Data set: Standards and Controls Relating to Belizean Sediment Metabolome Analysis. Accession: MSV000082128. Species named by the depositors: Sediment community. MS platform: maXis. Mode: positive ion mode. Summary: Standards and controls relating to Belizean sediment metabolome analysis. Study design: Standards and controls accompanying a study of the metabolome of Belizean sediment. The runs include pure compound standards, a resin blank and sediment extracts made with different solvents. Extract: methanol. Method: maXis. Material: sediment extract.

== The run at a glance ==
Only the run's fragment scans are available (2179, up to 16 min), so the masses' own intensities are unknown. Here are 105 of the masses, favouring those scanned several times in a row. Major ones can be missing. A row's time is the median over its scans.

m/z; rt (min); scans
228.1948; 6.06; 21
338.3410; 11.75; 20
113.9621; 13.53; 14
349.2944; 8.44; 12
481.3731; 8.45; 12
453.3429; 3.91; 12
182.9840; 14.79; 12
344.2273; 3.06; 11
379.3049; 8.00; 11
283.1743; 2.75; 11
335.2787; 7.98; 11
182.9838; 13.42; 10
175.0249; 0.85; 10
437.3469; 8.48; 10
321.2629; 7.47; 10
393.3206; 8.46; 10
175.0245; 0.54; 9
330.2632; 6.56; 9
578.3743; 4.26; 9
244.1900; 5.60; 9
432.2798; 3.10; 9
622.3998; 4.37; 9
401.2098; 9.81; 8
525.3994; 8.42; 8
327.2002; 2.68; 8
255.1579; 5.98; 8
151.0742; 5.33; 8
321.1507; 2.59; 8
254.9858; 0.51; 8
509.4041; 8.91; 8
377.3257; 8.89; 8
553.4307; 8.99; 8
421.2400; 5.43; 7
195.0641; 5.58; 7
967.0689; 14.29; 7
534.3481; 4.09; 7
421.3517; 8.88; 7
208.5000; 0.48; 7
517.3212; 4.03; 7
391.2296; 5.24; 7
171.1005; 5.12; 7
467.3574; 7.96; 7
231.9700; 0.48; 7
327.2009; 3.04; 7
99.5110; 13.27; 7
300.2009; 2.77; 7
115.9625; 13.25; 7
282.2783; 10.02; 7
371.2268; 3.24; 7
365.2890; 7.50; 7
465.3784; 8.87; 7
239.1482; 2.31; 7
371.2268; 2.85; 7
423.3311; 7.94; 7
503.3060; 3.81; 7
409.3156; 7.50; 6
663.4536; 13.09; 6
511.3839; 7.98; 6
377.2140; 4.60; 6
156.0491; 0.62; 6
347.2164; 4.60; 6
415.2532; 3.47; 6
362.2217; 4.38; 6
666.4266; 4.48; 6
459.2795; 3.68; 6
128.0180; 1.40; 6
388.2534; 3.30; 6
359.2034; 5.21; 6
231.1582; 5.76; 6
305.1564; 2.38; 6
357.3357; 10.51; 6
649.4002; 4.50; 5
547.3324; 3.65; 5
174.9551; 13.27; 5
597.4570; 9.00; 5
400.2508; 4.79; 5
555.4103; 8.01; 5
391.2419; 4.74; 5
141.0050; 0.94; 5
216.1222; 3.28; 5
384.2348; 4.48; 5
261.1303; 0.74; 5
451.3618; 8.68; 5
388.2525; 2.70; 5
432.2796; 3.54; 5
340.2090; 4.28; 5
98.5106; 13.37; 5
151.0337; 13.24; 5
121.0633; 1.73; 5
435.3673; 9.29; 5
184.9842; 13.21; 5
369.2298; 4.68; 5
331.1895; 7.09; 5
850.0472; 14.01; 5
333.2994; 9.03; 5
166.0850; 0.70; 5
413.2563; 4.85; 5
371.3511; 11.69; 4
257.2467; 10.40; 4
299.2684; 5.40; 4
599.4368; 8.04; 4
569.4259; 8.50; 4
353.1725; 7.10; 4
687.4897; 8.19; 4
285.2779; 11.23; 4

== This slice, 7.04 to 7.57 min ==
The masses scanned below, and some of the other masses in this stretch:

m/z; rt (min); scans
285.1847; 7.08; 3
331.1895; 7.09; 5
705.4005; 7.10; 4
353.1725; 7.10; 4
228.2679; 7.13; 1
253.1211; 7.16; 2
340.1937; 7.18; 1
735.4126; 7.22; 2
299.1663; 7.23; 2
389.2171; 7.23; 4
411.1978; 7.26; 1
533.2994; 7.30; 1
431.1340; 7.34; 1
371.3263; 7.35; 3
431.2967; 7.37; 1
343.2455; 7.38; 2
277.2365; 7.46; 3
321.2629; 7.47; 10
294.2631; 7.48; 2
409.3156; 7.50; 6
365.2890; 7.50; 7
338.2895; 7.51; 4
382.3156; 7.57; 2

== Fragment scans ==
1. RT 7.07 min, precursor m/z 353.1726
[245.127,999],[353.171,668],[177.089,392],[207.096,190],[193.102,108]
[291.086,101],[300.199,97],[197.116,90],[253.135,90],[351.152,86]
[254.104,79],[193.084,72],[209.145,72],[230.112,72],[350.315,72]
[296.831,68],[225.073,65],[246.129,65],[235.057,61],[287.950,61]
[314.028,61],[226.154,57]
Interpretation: Tentative composition C20H26NaO4+. This ion alone may not settle the call. Some main peaks are unassigned, so the spectrum may be mixed.

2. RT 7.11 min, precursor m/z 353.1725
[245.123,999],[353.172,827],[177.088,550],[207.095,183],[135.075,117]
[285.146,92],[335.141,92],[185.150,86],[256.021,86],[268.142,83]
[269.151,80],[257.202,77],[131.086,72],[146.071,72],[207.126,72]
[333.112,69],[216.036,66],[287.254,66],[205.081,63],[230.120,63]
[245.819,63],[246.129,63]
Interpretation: Tentative composition C20H26NaO4+. This ion alone may not settle the call.

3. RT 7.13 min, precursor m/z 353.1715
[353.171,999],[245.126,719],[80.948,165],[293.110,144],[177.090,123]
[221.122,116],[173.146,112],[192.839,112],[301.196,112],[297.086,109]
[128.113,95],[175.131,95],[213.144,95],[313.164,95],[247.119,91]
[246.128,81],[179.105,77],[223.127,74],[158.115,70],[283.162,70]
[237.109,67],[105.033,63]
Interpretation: The ion is C20H26NaO4+. This ion alone may not settle the call. Some main peaks are unassigned, so the spectrum may be mixed.

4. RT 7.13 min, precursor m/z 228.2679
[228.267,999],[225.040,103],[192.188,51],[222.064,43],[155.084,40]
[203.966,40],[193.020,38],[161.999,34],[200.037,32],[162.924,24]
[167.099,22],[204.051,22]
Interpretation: Tentative composition C15H34N+.

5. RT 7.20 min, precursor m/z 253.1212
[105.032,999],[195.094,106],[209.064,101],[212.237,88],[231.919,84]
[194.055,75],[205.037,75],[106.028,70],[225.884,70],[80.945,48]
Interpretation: Tentative composition C17H17O2+. A better scan would help confirm this. Some main peaks are unassigned, so the spectrum may be mixed.

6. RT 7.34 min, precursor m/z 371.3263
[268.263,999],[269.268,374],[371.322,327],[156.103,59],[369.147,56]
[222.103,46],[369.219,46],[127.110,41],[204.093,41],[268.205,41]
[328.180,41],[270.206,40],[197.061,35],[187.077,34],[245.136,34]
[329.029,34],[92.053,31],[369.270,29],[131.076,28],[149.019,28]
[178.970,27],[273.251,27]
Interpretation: Tentative composition C21H43N2O3+. A better scan would help confirm this.

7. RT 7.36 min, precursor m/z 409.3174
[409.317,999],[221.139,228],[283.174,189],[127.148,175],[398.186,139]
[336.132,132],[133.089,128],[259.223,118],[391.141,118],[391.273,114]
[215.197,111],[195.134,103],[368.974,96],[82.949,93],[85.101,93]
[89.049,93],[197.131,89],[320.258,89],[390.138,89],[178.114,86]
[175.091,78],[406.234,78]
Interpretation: Fragments with one fitting formula: 127.148 C9H19+, 85.101 C6H13+.

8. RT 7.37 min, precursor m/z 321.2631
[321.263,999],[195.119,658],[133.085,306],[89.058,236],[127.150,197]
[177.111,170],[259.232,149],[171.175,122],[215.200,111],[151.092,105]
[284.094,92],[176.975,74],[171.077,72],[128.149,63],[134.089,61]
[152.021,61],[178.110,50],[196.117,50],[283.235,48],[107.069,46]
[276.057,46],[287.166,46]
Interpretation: Likely formula C17H36O5 ([M+H]+, ion C17H37O5+).

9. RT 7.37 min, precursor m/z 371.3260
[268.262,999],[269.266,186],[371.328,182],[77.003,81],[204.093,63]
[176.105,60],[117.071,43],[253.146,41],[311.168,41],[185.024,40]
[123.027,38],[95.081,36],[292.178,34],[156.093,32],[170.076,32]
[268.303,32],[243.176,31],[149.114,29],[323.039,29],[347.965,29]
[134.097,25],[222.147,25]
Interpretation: Tentative composition C21H43N2O3+.
Peak assignments:
  176.105 = C11H14NO+
  268.262 = C17H34NO+
  371.328 = precursor

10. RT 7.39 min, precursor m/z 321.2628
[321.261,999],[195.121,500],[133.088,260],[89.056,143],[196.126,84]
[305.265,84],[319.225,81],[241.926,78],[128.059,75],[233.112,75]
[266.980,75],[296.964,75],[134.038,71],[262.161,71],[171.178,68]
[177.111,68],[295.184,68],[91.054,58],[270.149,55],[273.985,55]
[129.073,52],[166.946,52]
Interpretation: Likely formula C17H36O5 ([M+H]+, ion C17H37O5+).

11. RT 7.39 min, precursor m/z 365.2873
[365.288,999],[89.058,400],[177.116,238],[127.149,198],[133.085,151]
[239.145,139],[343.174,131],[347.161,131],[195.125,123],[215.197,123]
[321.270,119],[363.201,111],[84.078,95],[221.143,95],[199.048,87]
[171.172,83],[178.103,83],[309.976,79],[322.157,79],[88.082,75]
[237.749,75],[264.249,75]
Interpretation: Tentative composition C19H41O6+. A better scan would help confirm this. Some main peaks are unassigned, so the spectrum may be mixed.

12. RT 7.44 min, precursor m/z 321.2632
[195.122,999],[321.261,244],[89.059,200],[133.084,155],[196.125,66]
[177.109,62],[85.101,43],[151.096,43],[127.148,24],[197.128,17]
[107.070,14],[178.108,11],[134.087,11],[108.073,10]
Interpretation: Likely formula C17H36O5 ([M+H]+, ion C17H37O5+).
Peak assignments:
  85.101 = C6H13+
  151.096 = C6H15O4+
  195.122 = C8H19O5+
  321.261 = precursor
Structure candidates for C17H36O5 [M+H]+, most likely first:
  2-[2-[2-(2-nonoxyethoxy)ethoxy]ethoxy]ethanol, CCCCCCCCCOCCOCCOCCOCCO, p=0.30
  2-[2-[2-[2-(2-methyloctoxy)ethoxy]ethoxy]ethoxy]ethanol, CCCCCCC(C)COCCOCCOCCOCCO, p=0.04
  something else, p=0.66

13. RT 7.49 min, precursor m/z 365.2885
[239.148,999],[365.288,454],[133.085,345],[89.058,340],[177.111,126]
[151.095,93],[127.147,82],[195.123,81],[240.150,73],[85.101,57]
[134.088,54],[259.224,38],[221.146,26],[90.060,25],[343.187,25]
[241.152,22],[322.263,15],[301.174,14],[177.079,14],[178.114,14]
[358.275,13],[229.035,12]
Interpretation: Likely formula C19H40O6 ([M+H]+, ion C19H41O6+). Likely class: Organooxygen compounds.
Peak assignments:
  85.101 = C6H13+
  89.058 = C4H9O2+
  127.147 = C9H19+
  133.085 = C6H13O3+
  151.095 = C6H15O4+
  177.111 = C8H17O4+
  239.148 = C10H23O6+
  365.288 = precursor
Structure candidates for C19H40O6 [M+H]+, most likely first:
  3,6,9,12,15-Pentaoxatetracosan-1-ol, CCCCCCCCCOCCOCCOCCOCCOCCO, p=0.48
  CC(C)CCCCCCOCCOCCOCCOCCOCCO, p=0.06
  CCCCCC(C)CCOCCOCCOCCOCCOCCO, p=0.04
  CCCCCCC(C)COCCOCCOCCOCCOCCO, p=0.04
  something else, p=0.38

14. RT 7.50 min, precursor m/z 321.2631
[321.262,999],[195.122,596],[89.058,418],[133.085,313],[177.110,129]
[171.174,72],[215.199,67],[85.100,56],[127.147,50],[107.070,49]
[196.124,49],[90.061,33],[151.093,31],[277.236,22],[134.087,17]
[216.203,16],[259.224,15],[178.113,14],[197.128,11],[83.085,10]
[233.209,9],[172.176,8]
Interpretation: Likely formula C17H36O5 ([M+H]+, ion C17H37O5+).
Peak assignments:
  85.100 = C6H13+
  107.070 = C4H11O3+
  127.147 = C9H19+
  171.174 = C11H23O+
  195.122 = C8H19O5+
  215.199 = C13H27O2+
  321.262 = precursor
Structure candidates for C17H36O5 [M+H]+, most likely first:
  2-[2-[2-(2-nonoxyethoxy)ethoxy]ethoxy]ethanol, CCCCCCCCCOCCOCCOCCOCCO, p=0.49
  2-[2-[2-[2-(7-methyloctoxy)ethoxy]ethoxy]ethoxy]ethanol, CC(C)CCCCCCOCCOCCOCCOCCO, p=0.04
  2-[2-[2-[2-(2-methyloctoxy)ethoxy]ethoxy]ethoxy]ethanol, CCCCCCC(C)COCCOCCOCCOCCO, p=0.04
  2-[2-[2-[2-(3-methyloctoxy)ethoxy]ethoxy]ethoxy]ethanol, CCCCCC(C)CCOCCOCCOCCOCCO, p=0.04
  2-[2-[2-[2-(6-methyloctoxy)ethoxy]ethoxy]ethoxy]ethanol, CCC(C)CCCCCOCCOCCOCCOCCO, p=0.03
  something else, p=0.36

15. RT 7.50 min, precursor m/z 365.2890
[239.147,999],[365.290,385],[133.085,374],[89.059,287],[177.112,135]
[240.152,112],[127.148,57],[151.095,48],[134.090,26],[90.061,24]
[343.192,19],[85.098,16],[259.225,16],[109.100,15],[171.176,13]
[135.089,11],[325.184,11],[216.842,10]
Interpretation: Likely formula C19H40O6 ([M+H]+, ion C19H41O6+).
Peak assignments:
  89.059 = C4H9O2+
  127.148 = C9H19+
  133.085 = C6H13O3+
  151.095 = C6H15O4+
  239.147 = C10H23O6+
  365.290 = precursor
Structure candidates for C19H40O6 [M+H]+, most likely first:
  3,6,9,12,15-Pentaoxatetracosan-1-ol, CCCCCCCCCOCCOCCOCCOCCOCCO, p=0.48
  CC(C)CCCCCCOCCOCCOCCOCCOCCO, p=0.06
  CCCCCC(C)CCOCCOCCOCCOCCOCCO, p=0.04
  CCCCCCC(C)COCCOCCOCCOCCOCCO, p=0.04
  something else, p=0.38

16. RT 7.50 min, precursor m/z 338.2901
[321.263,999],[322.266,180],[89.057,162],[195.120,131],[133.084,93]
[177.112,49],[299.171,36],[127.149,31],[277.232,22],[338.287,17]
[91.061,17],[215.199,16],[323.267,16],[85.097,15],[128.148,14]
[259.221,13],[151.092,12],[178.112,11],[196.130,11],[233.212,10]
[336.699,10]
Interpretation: Elutes with scan 8, and together they fit one molecule, C17H36O5, as [M+H]+ there and [M+NH4]+ here. So this ion is probably C17H40NO5+.

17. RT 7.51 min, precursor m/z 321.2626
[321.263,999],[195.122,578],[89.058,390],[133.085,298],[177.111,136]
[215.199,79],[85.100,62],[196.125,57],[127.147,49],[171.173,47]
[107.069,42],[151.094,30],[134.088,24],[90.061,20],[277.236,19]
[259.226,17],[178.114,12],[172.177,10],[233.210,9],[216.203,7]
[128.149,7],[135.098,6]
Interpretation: Likely formula C17H36O5 ([M+H]+, ion C17H37O5+).
Peak assignments:
  85.100 = C6H13+
  107.069 = C4H11O3+
  127.147 = C9H19+
  171.173 = C11H23O+
  195.122 = C8H19O5+
  215.199 = C13H27O2+
  321.263 = precursor
Structure candidates for C17H36O5 [M+H]+, most likely first:
  2-[2-[2-(2-nonoxyethoxy)ethoxy]ethoxy]ethanol, CCCCCCCCCOCCOCCOCCOCCO, p=0.49
  2-[2-[2-[2-(7-methyloctoxy)ethoxy]ethoxy]ethoxy]ethanol, CC(C)CCCCCCOCCOCCOCCOCCO, p=0.04
  2-[2-[2-[2-(2-methyloctoxy)ethoxy]ethoxy]ethoxy]ethanol, CCCCCCC(C)COCCOCCOCCOCCO, p=0.04
  2-[2-[2-[2-(3-methyloctoxy)ethoxy]ethoxy]ethoxy]ethanol, CCCCCC(C)CCOCCOCCOCCOCCO, p=0.04
  2-[2-[2-[2-(6-methyloctoxy)ethoxy]ethoxy]ethoxy]ethanol, CCC(C)CCCCCOCCOCCOCCOCCO, p=0.03
  something else, p=0.36

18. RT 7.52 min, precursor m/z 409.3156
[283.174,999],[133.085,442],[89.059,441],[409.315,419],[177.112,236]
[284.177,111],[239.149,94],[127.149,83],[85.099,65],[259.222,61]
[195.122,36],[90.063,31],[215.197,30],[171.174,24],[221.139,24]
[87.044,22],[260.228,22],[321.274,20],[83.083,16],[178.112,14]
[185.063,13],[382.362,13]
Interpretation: Likely formula C21H44O7 ([M+H]+, ion C21H45O7+).
Peak assignments:
  89.059 = C4H9O2+
  133.085 = C6H13O3+
  177.112 = C8H17O4+
  283.174 = C12H27O7+
  409.315 = precursor
Structure candidates for C21H44O7 [M+H]+, most likely first:
  CCCCCCCCCOCCOCCOCCOCCOCCOCCO, p=0.12
  something else, p=0.88

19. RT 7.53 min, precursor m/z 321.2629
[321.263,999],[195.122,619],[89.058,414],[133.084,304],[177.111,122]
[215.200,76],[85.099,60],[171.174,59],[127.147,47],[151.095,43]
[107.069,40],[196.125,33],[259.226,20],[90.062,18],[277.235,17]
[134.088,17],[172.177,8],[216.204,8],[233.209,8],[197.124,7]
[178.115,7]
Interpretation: Likely formula C17H36O5 ([M+H]+, ion C17H37O5+).
Peak assignments:
  107.069 = C4H11O3+
  127.147 = C9H19+
  151.095 = C6H15O4+
  171.174 = C11H23O+
  195.122 = C8H19O5+
  215.200 = C13H27O2+
  321.263 = precursor
Structure candidates for C17H36O5 [M+H]+, most likely first:
  2-[2-[2-(2-nonoxyethoxy)ethoxy]ethoxy]ethanol, CCCCCCCCCOCCOCCOCCOCCO, p=0.49
  2-[2-[2-[2-(7-methyloctoxy)ethoxy]ethoxy]ethoxy]ethanol, CC(C)CCCCCCOCCOCCOCCOCCO, p=0.04
  2-[2-[2-[2-(2-methyloctoxy)ethoxy]ethoxy]ethoxy]ethanol, CCCCCCC(C)COCCOCCOCCOCCO, p=0.04
  2-[2-[2-[2-(3-methyloctoxy)ethoxy]ethoxy]ethoxy]ethanol, CCCCCC(C)CCOCCOCCOCCOCCO, p=0.04
  2-[2-[2-[2-(6-methyloctoxy)ethoxy]ethoxy]ethoxy]ethanol, CCC(C)CCCCCOCCOCCOCCOCCO, p=0.03
  something else, p=0.36

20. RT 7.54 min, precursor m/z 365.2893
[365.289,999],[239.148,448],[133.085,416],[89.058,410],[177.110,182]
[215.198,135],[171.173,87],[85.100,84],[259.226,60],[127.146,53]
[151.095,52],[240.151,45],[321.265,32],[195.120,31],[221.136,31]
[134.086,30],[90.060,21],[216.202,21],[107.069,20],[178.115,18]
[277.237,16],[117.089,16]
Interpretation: Likely formula C19H40O6 ([M+H]+, ion C19H41O6+).
Peak assignments:
  85.100 = C6H13+
  89.058 = C4H9O2+
  107.069 = C4H11O3+
  127.146 = C9H19+
  133.085 = C6H13O3+
  151.095 = C6H15O4+
  171.173 = C11H23O+
  177.110 = C8H17O4+
  215.198 = C13H27O2+
  239.148 = C10H23O6+
  259.226 = C15H31O3+
  365.289 = precursor
Structure candidates for C19H40O6 [M+H]+, most likely first:
  3,6,9,12,15-Pentaoxatetracosan-1-ol, CCCCCCCCCOCCOCCOCCOCCOCCO, p=0.48
  CC(C)CCCCCCOCCOCCOCCOCCOCCO, p=0.06
  CCCCCC(C)CCOCCOCCOCCOCCOCCO, p=0.04
  CCCCCCC(C)COCCOCCOCCOCCOCCO, p=0.04
  something else, p=0.38

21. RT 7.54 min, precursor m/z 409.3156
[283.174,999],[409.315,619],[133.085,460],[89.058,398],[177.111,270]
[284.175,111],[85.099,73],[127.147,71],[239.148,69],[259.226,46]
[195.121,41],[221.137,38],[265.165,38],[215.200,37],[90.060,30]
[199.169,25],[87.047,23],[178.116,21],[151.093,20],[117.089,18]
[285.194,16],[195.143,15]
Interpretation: Likely formula C21H44O7 ([M+H]+, ion C21H45O7+).
Peak assignments:
  89.058 = C4H9O2+
  127.147 = C9H19+
  133.085 = C6H13O3+
  177.111 = C8H17O4+
  195.121 = C8H19O5+
  239.148 = C10H23O6+
  283.174 = C12H27O7+
  409.315 = precursor
Structure candidates for C21H44O7 [M+H]+, most likely first:
  CCCCCCCCCOCCOCCOCCOCCOCCOCCO, p=0.49
  something else, p=0.51

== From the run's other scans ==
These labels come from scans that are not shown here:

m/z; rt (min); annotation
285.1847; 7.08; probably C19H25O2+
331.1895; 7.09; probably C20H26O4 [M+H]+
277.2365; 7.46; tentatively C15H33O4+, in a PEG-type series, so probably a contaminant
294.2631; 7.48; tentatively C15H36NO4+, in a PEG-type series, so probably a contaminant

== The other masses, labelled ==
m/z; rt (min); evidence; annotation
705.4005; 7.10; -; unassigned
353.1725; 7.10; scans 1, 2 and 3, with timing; probably [M+Na]+ of the molecule that gives 331.1895 (C20H26O4)
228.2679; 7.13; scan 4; tentatively C15H34N+
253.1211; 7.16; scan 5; tentatively C17H17O2+ (the spectrum may be mixed)
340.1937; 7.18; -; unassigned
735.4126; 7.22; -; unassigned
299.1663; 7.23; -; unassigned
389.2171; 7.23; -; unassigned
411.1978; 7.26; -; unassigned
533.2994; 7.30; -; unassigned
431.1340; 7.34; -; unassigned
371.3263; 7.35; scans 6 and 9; tentatively C21H43N2O3+
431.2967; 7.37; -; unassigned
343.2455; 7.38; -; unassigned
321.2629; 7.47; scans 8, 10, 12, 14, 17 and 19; probably C17H36O5 [M+H]+, in a PEG-type series, so probably a contaminant
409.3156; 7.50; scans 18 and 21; probably C21H44O7 [M+H]+, in a PEG-type series, so probably a contaminant
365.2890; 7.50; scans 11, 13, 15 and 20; probably C19H40O6 [M+H]+, in a PEG-type series, so probably a contaminant
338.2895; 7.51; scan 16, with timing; probably [M+NH4]+ of the molecule that gives 321.2629 (C17H36O5), in a PEG-type series, so probably a contaminant
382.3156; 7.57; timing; probably [M+NH4]+ of the molecule that gives 365.2890 (C19H40O6), in a PEG-type series, so probably a contaminant

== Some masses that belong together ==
- At 7.09 min, 2 masses probably come from one molecule, C20H26O4: 331.1895 [M+H]+ and 353.1725 [M+Na]+.
- At 7.47 min, 2 masses probably come from one molecule, C17H36O5, in a PEG-type series, so probably a contaminant: 321.2629 [M+H]+ and 338.2895 [M+NH4]+.
- At 7.50 min, 2 masses probably come from one molecule, C19H40O6, in a PEG-type series, so probably a contaminant: 365.2890 [M+H]+ and 382.3156 [M+NH4]+.